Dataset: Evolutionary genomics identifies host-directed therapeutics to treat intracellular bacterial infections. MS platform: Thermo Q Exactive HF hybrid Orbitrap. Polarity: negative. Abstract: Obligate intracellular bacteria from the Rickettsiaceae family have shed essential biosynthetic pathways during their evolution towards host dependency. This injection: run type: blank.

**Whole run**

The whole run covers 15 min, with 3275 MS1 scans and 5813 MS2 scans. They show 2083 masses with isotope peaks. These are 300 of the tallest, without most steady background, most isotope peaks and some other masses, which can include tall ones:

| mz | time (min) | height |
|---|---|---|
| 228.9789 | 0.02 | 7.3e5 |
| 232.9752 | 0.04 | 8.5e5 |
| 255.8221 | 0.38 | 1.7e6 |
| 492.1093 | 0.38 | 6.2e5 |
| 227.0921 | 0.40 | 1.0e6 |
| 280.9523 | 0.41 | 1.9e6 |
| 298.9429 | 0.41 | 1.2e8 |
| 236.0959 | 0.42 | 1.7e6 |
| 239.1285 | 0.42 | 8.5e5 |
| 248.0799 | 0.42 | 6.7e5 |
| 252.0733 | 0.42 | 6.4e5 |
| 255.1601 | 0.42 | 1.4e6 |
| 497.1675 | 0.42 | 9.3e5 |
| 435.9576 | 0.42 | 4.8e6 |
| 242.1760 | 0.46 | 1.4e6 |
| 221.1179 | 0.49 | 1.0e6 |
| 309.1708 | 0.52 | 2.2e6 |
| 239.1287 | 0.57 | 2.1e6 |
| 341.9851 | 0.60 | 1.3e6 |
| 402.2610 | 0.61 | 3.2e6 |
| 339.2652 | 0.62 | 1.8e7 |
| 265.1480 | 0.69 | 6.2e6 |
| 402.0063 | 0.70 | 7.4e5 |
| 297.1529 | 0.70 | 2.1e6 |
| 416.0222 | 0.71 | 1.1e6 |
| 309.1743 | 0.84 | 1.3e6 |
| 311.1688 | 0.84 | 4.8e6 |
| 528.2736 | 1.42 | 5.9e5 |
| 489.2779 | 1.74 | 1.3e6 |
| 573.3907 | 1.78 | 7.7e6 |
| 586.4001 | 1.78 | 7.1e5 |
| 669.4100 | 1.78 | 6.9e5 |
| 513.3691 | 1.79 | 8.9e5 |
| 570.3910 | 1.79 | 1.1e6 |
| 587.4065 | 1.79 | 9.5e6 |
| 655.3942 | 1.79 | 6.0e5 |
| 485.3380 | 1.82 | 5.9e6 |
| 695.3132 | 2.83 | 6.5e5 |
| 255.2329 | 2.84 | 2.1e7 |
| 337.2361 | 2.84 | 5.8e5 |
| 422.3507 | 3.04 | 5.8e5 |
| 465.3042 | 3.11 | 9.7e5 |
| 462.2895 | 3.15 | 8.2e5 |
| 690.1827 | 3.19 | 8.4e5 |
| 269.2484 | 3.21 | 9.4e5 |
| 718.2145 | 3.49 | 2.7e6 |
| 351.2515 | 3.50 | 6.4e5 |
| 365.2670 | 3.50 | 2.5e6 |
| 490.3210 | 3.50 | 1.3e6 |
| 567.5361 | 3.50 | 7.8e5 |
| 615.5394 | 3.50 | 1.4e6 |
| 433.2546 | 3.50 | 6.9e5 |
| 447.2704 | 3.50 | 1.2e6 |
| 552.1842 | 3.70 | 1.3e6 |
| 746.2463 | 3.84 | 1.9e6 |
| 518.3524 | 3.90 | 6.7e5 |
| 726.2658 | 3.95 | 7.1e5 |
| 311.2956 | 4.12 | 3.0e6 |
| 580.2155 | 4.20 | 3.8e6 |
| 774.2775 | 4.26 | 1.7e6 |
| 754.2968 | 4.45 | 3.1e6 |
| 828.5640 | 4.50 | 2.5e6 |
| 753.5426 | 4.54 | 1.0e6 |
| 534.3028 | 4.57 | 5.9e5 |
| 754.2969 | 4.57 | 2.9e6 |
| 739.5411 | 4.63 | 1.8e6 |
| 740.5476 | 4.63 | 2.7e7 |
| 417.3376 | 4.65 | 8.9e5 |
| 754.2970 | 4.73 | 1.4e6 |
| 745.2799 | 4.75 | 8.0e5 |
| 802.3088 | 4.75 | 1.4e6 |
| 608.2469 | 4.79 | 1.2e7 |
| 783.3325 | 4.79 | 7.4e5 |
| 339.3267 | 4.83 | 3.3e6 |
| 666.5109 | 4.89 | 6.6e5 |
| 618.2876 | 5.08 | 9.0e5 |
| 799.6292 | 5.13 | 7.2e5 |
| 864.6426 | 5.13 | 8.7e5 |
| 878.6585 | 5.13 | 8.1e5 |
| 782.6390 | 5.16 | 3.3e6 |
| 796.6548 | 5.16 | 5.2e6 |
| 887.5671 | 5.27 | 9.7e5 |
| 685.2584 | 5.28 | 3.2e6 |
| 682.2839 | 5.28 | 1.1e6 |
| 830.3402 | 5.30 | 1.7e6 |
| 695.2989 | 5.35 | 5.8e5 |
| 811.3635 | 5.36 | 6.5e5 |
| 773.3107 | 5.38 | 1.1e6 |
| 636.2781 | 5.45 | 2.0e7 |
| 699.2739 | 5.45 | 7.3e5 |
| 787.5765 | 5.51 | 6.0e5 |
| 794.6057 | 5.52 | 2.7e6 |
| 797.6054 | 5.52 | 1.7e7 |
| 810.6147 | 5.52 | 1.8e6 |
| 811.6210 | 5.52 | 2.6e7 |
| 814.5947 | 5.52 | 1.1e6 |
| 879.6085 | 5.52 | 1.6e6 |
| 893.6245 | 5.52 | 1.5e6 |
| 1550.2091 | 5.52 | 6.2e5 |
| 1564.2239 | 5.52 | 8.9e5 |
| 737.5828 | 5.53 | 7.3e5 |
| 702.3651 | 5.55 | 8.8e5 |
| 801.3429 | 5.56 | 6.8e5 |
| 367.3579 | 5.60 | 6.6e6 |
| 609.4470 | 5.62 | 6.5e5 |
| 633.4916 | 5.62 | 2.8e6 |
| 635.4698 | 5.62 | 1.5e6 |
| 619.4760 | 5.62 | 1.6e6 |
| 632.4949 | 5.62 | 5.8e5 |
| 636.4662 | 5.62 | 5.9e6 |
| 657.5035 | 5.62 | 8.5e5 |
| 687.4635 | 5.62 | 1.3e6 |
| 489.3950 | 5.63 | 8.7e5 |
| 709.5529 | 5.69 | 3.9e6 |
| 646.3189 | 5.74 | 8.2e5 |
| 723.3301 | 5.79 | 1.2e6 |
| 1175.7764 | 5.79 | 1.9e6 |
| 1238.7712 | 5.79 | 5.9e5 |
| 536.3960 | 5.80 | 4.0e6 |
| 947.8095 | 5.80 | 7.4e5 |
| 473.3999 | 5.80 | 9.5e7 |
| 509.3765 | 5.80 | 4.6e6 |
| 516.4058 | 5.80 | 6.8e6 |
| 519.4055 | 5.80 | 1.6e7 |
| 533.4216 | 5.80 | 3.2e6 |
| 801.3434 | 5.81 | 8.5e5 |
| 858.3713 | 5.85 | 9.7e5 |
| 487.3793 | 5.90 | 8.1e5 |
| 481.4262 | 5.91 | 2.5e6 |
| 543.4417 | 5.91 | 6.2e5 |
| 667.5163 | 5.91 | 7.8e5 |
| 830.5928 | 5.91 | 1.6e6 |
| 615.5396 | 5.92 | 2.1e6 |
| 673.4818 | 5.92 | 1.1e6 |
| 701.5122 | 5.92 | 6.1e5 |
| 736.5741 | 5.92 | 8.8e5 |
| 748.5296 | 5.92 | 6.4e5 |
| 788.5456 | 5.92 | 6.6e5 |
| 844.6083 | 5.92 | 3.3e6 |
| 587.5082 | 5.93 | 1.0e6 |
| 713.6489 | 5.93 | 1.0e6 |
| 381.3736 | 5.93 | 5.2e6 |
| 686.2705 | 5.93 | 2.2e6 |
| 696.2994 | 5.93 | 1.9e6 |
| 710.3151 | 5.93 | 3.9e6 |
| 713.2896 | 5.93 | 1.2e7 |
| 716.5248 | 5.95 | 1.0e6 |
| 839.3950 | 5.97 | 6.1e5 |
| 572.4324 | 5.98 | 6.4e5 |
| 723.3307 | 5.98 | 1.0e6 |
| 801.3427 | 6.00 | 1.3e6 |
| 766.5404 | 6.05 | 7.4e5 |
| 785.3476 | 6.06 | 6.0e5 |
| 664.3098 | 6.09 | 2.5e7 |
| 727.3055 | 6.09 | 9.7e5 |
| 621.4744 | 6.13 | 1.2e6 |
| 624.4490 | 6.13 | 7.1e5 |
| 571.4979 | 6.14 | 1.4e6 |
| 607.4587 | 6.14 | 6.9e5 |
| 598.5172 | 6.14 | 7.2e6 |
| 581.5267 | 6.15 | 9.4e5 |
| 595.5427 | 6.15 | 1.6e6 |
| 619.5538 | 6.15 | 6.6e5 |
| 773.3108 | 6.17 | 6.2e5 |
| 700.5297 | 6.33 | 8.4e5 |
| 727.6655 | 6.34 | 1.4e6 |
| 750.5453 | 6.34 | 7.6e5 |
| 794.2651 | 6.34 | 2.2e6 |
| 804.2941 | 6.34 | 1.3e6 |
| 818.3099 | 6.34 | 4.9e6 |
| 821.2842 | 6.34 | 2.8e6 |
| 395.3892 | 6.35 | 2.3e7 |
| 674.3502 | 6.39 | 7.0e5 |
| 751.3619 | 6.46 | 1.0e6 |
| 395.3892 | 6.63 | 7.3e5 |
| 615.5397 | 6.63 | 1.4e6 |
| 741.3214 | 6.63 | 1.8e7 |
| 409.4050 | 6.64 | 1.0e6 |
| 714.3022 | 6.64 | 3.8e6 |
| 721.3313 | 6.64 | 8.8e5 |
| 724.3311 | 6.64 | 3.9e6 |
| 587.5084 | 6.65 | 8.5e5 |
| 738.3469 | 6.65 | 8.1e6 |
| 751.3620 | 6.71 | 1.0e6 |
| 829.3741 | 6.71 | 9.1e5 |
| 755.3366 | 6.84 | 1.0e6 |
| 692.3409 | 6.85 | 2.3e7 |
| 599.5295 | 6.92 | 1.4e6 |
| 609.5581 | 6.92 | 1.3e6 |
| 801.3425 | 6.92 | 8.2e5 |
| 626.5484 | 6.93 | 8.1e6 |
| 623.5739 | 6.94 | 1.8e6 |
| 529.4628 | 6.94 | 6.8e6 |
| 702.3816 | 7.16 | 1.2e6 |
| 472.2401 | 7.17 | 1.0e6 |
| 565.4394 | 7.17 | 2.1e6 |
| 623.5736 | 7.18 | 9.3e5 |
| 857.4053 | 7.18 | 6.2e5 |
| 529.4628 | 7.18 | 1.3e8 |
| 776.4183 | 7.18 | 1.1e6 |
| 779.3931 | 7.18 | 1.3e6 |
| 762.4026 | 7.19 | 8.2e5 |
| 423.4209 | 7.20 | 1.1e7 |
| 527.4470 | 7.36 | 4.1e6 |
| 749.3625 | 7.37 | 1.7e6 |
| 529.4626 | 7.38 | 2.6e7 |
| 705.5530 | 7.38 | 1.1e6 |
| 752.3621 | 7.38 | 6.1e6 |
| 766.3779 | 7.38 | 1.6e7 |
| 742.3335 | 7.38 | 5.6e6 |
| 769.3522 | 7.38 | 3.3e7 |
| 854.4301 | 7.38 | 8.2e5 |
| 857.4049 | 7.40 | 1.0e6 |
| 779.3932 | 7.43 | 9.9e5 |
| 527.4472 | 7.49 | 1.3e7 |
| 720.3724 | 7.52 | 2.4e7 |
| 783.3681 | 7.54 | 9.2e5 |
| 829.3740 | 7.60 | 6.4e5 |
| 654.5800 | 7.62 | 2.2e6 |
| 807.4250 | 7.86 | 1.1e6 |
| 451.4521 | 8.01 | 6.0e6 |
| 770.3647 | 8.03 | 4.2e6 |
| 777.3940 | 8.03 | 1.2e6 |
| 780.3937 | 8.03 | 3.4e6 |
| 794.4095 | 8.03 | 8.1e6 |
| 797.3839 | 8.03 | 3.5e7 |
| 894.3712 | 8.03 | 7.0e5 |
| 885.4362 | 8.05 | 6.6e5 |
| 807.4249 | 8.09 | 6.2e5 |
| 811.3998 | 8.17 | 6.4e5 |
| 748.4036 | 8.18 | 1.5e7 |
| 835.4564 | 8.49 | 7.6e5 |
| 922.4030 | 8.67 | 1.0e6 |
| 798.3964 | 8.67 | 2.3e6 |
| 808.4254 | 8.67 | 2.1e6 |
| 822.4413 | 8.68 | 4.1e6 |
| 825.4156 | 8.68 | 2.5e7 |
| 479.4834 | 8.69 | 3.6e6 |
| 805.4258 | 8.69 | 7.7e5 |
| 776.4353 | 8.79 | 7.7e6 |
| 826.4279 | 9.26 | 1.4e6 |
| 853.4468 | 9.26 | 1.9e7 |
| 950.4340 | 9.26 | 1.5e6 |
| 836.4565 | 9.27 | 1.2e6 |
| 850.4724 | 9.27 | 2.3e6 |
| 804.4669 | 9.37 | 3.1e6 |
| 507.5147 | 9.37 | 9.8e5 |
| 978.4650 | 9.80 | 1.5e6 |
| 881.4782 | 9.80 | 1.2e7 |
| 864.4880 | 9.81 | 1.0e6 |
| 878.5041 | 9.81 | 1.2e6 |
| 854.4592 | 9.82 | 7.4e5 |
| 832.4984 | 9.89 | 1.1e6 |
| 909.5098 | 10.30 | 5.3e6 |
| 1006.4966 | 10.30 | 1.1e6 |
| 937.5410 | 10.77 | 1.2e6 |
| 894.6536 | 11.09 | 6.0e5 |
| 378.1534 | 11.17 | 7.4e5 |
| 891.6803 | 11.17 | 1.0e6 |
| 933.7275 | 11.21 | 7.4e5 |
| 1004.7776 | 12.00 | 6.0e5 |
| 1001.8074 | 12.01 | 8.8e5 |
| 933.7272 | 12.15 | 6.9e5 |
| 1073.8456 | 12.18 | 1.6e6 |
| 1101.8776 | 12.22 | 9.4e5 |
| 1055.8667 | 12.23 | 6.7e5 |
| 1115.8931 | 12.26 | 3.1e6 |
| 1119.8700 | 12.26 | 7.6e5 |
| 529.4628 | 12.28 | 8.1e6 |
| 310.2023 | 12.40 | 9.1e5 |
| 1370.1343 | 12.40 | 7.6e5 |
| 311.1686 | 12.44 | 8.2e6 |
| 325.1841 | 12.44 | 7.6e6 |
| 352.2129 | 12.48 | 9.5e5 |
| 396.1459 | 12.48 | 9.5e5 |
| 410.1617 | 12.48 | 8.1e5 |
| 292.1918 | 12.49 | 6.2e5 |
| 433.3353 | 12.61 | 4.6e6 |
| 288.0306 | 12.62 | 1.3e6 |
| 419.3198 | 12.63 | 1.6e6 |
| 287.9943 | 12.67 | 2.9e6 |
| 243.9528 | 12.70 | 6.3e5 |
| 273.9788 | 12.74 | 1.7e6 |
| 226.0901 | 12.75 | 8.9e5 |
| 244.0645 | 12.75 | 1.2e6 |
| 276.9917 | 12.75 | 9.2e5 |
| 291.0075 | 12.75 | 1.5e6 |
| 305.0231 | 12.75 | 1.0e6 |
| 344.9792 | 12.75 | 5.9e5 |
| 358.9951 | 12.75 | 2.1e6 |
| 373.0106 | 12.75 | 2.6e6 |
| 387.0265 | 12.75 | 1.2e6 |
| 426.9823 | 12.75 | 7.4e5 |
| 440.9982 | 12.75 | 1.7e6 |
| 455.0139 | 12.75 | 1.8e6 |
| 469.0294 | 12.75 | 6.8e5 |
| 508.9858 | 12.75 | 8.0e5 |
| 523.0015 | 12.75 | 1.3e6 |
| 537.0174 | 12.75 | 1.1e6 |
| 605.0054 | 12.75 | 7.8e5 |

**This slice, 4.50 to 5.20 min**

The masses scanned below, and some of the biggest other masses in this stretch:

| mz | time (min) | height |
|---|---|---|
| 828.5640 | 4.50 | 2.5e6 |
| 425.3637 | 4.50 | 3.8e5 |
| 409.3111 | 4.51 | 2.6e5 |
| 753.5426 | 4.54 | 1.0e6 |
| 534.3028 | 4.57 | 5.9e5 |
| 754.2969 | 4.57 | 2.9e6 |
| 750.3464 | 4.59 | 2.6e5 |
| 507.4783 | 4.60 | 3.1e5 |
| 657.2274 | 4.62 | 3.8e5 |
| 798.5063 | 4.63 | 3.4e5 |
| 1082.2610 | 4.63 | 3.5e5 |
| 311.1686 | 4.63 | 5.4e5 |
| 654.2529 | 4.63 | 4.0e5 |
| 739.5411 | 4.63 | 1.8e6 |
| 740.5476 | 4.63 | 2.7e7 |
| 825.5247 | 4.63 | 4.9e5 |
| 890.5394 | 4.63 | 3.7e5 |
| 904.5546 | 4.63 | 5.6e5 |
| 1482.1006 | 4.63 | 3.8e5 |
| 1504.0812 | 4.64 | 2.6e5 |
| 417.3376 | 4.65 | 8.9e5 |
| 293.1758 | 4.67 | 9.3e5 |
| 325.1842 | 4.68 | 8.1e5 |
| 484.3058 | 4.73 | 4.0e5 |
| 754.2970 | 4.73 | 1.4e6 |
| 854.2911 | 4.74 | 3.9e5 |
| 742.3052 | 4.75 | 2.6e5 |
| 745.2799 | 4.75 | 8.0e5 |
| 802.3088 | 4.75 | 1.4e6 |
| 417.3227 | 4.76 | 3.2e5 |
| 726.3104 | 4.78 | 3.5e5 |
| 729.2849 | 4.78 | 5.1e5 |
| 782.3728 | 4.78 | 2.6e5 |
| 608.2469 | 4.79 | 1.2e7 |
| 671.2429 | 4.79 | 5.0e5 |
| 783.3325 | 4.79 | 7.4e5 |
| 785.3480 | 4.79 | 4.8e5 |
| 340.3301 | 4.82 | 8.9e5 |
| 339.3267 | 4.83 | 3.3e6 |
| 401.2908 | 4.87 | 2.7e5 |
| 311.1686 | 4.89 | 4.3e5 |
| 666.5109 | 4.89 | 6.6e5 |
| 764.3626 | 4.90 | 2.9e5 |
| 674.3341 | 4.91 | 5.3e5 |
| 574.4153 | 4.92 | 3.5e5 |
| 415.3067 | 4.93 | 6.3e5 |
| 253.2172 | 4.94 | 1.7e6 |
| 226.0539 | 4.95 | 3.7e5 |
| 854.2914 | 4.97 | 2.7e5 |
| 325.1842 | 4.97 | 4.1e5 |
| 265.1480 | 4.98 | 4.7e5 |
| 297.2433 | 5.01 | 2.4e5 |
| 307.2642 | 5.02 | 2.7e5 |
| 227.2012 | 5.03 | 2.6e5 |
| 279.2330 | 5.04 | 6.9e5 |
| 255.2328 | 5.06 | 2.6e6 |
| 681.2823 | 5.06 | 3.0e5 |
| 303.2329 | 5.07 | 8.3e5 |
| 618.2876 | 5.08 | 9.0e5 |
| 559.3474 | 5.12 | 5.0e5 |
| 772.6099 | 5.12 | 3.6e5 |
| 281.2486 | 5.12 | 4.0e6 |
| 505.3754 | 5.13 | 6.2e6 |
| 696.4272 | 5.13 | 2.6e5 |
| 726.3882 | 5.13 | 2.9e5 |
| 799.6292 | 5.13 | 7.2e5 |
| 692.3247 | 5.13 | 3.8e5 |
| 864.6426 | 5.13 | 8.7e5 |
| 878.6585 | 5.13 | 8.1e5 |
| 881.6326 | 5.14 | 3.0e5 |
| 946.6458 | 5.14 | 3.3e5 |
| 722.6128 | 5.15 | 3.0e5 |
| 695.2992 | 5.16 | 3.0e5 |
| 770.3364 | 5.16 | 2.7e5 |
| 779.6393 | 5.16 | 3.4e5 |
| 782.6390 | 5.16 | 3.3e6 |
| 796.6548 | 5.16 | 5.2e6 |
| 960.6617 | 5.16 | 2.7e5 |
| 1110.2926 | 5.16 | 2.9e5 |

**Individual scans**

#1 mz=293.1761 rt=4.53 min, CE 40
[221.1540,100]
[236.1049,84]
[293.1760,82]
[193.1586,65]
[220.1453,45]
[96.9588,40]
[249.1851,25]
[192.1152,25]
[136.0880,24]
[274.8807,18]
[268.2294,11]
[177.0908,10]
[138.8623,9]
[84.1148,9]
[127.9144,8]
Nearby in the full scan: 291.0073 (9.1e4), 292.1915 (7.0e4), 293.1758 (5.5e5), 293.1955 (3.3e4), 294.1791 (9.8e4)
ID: Ion formula probably C17H25O4-. The call may need more than this one scan. (p = 0.83).
Peak formulas, by exact mass:
293.1760: precursor
249.1851: C16H25O2-
236.1049: C13H16O4-•
221.1540: C14H21O2-
192.1152: C12H16O2-•

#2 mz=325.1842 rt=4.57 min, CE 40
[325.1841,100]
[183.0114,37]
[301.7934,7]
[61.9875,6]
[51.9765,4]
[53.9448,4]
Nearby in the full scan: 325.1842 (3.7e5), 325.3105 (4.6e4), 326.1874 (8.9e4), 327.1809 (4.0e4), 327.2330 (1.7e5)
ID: Ion formula C18H29O3S-; adduct and structure open. (p = 0.94).
Peak formulas, by exact mass:
325.1841: precursor
183.0114: C8H7O3S-

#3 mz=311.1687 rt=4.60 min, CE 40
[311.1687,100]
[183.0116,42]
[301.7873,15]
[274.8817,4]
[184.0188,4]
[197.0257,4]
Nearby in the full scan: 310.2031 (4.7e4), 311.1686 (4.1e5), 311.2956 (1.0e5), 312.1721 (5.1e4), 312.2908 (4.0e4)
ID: C17H27O3S-; most likely C17H28O3S as [M-H]-. No structure assigned. (p = 0.95). Class: Benzene and substituted derivatives.
Peak formulas, by exact mass:
311.1687: precursor
183.0116: C8H7O3S-
Ranked candidates for C17H28O3S [M-H]-:
4-undecylbenzenesulfonic acid, CCCCCCCCCCCc1ccc(S(=O)(=O)O)cc1, p=35%
4-undecan-3-ylbenzenesulfonic acid, CCCCCCCCC(CC)c1ccc(S(=O)(=O)O)cc1, p=4%
not listed, p=61%

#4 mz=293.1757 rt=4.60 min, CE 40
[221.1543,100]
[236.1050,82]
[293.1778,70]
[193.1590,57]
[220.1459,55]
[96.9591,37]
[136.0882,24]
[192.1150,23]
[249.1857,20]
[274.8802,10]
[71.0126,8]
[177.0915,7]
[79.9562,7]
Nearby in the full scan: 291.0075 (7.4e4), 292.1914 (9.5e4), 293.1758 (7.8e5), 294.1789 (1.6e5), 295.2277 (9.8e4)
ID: Precursor loses CO2 to 249.1857. Formula: undetermined. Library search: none.

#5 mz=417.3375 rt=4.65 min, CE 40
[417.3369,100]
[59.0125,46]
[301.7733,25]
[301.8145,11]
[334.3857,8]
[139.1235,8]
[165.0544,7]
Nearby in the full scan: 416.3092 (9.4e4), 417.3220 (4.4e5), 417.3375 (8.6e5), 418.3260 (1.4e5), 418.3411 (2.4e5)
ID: Ion formula probably C27H45O3-.

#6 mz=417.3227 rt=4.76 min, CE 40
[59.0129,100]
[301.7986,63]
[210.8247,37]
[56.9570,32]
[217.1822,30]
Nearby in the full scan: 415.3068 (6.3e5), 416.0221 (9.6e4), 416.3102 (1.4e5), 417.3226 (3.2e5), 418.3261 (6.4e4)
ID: Ion formula probably C23H45O6-. Another ion of the same compound would help confirm this. Much of the strong signal is not assigned to this ion.

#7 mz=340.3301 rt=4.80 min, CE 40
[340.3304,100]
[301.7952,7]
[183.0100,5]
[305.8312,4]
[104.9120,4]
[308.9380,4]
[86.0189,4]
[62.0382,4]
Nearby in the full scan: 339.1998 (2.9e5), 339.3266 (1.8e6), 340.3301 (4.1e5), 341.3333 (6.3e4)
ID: Ion formula probably C22H43O2-. The selected precursor is its M+1 isotope peak.

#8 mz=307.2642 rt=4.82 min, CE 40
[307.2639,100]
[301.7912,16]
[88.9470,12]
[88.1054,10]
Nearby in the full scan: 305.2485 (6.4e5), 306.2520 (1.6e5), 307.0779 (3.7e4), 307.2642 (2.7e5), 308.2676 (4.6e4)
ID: Ion formula probably C20H35O2-. Possibly formed in the source.

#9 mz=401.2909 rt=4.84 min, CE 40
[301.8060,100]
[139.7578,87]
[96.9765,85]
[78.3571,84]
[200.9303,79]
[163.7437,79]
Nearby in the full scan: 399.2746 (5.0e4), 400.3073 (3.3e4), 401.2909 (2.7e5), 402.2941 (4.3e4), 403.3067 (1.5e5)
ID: Ion formula probably C22H41O6-. Much of the strong signal is not assigned to this ion.

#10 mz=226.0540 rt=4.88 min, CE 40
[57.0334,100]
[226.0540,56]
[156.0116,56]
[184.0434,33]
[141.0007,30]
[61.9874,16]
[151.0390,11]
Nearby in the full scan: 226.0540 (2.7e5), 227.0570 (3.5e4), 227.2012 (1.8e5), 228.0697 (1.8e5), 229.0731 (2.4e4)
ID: Ion formula C10H12NO3S-; adduct and structure open. This scan alone may not settle the call.

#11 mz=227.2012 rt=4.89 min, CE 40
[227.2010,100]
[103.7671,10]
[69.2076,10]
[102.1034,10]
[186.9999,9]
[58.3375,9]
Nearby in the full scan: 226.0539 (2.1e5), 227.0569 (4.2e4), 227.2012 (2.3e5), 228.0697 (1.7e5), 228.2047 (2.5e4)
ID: Ion formula probably C14H27O2-. Possibly formed in the source.

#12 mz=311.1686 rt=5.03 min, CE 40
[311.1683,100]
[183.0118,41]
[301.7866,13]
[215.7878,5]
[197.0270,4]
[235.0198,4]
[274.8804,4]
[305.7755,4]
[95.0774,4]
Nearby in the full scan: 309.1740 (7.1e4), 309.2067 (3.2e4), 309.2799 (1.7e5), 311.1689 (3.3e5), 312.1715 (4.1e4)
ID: Likely C11-LAS, CCCCCCC(CCCC)c1ccc(S(=O)(=O)O)cc1 or a close isomer (C17H28O3S, [M-H]-). (p = 0.74).
Peak formulas, by exact mass:
311.1683: precursor
197.0270: C9H9O3S-
183.0118: C8H7O3S-
Ranked candidates for C17H28O3S [M-H]-:
C11-LAS, CCCCCCC(CCCC)c1ccc(S(=O)(=O)O)cc1, p=26%
4-undecan-3-ylbenzenesulfonic acid, CCCCCCCCC(CC)c1ccc(S(=O)(=O)O)cc1, p=11%
4-undecylbenzenesulfonic acid, CCCCCCCCCCCc1ccc(S(=O)(=O)O)cc1, p=11%
4-undecan-2-ylbenzenesulfonic acid, CCCCCCCCCC(C)c1ccc(S(=O)(=O)O)cc1, p=4%
not listed, p=48%

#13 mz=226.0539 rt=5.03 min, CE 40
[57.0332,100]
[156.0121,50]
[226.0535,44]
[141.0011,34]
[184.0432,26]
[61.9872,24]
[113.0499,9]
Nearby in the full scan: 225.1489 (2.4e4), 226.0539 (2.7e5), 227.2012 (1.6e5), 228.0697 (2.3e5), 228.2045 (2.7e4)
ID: Ion formula probably C10H12NO3S-. This scan alone may not settle the call.

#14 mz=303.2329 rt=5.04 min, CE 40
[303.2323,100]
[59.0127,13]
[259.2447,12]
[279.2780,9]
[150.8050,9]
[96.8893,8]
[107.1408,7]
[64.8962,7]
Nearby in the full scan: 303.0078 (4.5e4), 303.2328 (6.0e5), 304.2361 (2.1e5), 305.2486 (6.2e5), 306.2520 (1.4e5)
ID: Ion formula C20H31O2-; adduct and structure open. This scan alone may not settle the call.

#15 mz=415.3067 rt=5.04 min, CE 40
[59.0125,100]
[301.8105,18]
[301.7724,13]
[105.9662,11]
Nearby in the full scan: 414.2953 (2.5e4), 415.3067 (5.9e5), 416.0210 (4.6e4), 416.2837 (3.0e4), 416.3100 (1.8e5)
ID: Ion formula probably C23H43O6-. This scan alone may not settle the call.

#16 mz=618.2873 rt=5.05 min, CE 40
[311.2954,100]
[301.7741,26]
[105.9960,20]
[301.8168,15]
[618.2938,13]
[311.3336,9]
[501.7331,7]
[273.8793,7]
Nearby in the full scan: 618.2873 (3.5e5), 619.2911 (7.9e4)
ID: Formula candidates: C39H40NO6- 0.14. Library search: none.

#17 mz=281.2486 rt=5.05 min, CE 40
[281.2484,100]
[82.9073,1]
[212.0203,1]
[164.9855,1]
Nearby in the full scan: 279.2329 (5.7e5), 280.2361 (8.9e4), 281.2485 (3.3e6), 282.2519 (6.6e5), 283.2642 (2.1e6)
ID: Ion formula probably C18H33O2-.

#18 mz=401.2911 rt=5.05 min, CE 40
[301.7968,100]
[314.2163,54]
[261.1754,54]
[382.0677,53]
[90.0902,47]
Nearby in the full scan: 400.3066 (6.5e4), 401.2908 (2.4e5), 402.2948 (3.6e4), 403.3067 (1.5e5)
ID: Ion formula probably C22H41O6-. This scan alone may not settle the call. Much of the strong signal is not assigned to this ion.

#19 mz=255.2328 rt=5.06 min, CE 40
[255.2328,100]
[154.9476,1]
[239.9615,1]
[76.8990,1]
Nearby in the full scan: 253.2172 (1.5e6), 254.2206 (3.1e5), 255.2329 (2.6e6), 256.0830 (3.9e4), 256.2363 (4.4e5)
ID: Ion formula probably C16H31O2-.

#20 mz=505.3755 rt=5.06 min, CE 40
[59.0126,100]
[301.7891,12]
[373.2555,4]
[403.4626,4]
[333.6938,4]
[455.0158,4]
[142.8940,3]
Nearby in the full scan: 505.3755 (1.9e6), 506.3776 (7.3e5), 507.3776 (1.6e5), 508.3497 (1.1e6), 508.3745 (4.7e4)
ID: Ion formula probably C27H53O8-. This scan alone may not settle the call.

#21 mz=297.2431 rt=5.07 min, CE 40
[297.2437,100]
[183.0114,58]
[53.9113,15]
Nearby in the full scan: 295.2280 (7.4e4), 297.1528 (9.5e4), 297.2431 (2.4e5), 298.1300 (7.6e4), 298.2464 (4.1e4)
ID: Ion formula probably C18H33O3-. Another ion of the same compound would help confirm this.

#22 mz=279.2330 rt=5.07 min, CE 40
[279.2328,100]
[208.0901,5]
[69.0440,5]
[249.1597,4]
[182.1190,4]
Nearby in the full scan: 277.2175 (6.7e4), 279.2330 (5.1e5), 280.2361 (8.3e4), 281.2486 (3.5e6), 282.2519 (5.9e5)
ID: Ion formula probably C18H31O2-.

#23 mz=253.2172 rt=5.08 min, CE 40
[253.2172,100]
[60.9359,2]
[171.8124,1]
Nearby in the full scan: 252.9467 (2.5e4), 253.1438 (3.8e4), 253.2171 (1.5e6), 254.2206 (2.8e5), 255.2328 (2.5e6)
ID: Ion formula probably C16H29O2-. This scan alone may not settle the call.

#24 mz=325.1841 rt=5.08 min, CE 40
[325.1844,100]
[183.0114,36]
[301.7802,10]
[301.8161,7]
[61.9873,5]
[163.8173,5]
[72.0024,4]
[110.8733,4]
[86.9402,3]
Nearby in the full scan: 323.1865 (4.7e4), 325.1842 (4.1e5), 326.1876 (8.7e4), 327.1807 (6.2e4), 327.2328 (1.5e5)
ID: Ion formula C18H29O3S-; adduct and structure open. This scan alone may not settle the call. (p = 0.92).
Peak formulas, by exact mass:
325.1844: precursor
183.0114: C8H7O3S-

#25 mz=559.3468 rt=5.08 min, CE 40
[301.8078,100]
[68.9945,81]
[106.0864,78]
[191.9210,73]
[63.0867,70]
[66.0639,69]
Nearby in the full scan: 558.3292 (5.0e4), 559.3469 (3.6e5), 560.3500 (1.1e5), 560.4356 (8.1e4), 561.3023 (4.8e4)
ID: Ion formula probably C25H47N6O8-. Much of the strong signal is not assigned to this ion.

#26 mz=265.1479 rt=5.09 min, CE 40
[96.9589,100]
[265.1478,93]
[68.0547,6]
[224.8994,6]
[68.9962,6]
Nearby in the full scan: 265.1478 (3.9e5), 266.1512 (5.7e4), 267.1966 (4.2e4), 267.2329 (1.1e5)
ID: Ion formula C12H25O4S-; adduct and structure open. This scan alone may not settle the call.

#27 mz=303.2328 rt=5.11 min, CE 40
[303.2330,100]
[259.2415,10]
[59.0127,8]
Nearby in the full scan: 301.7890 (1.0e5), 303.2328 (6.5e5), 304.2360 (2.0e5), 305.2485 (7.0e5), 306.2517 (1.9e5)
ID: Ion formula C20H31O2-; adduct and structure open. This scan alone may not settle the call.

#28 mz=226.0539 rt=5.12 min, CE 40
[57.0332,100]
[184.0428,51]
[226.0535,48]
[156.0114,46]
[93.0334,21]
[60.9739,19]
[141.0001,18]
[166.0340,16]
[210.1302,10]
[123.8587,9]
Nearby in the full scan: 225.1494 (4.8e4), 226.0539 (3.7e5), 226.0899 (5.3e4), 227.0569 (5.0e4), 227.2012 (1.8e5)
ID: Ion formula C10H12NO3S-; adduct and structure open. This scan alone may not settle the call.

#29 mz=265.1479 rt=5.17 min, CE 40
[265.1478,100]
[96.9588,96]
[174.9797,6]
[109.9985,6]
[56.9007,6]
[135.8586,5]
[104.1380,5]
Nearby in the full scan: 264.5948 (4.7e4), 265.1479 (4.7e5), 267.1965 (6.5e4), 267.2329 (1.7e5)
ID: Ion formula probably C12H25O4S-.

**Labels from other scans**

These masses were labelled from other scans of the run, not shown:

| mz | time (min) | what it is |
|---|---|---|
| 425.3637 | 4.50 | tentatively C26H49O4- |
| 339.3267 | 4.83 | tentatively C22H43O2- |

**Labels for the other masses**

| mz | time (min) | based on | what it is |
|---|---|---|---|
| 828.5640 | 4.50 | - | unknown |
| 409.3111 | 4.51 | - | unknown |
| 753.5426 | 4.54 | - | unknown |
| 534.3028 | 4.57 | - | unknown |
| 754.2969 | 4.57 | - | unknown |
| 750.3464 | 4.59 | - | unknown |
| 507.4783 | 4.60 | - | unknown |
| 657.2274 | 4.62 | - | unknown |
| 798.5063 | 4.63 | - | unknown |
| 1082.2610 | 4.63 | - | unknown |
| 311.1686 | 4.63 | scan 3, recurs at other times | probably C17H28O3S [M-H]- (perhaps background, or a peak's tail) |
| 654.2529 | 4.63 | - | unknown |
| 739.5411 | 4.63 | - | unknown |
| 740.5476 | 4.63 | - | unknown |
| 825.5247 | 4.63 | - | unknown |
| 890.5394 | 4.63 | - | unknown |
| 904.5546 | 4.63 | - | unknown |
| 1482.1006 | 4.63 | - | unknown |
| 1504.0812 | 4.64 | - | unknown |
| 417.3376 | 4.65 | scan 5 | tentatively C27H45O3- |
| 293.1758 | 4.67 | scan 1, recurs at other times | tentatively C17H25O4- (perhaps background, or a peak's tail) |
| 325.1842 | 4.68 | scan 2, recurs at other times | C18H29O3S- (perhaps background, or a peak's tail) |
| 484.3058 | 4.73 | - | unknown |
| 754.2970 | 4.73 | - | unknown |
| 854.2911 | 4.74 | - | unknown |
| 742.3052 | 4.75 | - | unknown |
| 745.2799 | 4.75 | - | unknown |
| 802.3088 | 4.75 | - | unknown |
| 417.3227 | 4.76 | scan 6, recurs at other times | tentatively C23H45O6- (the spectrum may be mixed) (perhaps background, or a peak's tail) |
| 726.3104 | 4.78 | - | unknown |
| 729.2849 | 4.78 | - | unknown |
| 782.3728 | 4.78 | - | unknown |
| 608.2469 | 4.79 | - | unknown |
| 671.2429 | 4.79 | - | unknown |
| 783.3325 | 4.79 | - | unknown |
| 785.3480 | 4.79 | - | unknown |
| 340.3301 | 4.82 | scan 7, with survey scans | probably an isotope peak of 339.3267 |
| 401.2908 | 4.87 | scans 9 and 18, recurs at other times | tentatively C22H41O6- (the spectrum may be mixed) (perhaps background, or a peak's tail) |
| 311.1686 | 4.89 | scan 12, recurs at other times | likely C11-LAS or an isomer, C17H28O3S [M-H]-, usually a lab contaminant (perhaps background, or a peak's tail) |
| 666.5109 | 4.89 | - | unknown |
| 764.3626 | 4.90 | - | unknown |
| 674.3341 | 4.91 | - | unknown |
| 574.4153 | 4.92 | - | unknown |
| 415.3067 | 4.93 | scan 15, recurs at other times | tentatively C23H43O6- (perhaps background, or a peak's tail) |
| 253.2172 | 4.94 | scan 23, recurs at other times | tentatively C16H29O2- (perhaps background, or a peak's tail) |
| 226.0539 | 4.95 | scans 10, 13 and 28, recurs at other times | probably C10H12NO3S- (perhaps background, or a peak's tail) |
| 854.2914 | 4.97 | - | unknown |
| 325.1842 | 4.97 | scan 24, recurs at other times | probably C18H29O3S- (perhaps background, or a peak's tail) |
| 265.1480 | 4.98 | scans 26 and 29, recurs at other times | probably C12H25O4S- (perhaps background, or a peak's tail) |
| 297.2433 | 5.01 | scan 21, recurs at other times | tentatively C18H33O3- (perhaps background, or a peak's tail) |
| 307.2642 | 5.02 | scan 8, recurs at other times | tentatively C20H35O2- (perhaps background, or a peak's tail) |
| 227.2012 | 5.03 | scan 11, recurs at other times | tentatively C14H27O2- (perhaps background, or a peak's tail) |
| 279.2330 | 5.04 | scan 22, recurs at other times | tentatively C18H31O2- (perhaps background, or a peak's tail) |
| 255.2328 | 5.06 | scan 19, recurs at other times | tentatively C16H31O2- (perhaps background, or a peak's tail) |
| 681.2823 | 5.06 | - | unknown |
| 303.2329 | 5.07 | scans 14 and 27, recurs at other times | probably C20H31O2- (perhaps background, or a peak's tail) |
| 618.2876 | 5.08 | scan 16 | unknown |
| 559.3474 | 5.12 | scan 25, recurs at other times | tentatively C25H47N6O8- (the spectrum may be mixed) (perhaps background, or a peak's tail) |
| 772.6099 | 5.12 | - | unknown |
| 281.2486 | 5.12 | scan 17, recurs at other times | tentatively C18H33O2- (perhaps background, or a peak's tail) |
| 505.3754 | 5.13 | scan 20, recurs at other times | tentatively C27H53O8- (perhaps background, or a peak's tail) |
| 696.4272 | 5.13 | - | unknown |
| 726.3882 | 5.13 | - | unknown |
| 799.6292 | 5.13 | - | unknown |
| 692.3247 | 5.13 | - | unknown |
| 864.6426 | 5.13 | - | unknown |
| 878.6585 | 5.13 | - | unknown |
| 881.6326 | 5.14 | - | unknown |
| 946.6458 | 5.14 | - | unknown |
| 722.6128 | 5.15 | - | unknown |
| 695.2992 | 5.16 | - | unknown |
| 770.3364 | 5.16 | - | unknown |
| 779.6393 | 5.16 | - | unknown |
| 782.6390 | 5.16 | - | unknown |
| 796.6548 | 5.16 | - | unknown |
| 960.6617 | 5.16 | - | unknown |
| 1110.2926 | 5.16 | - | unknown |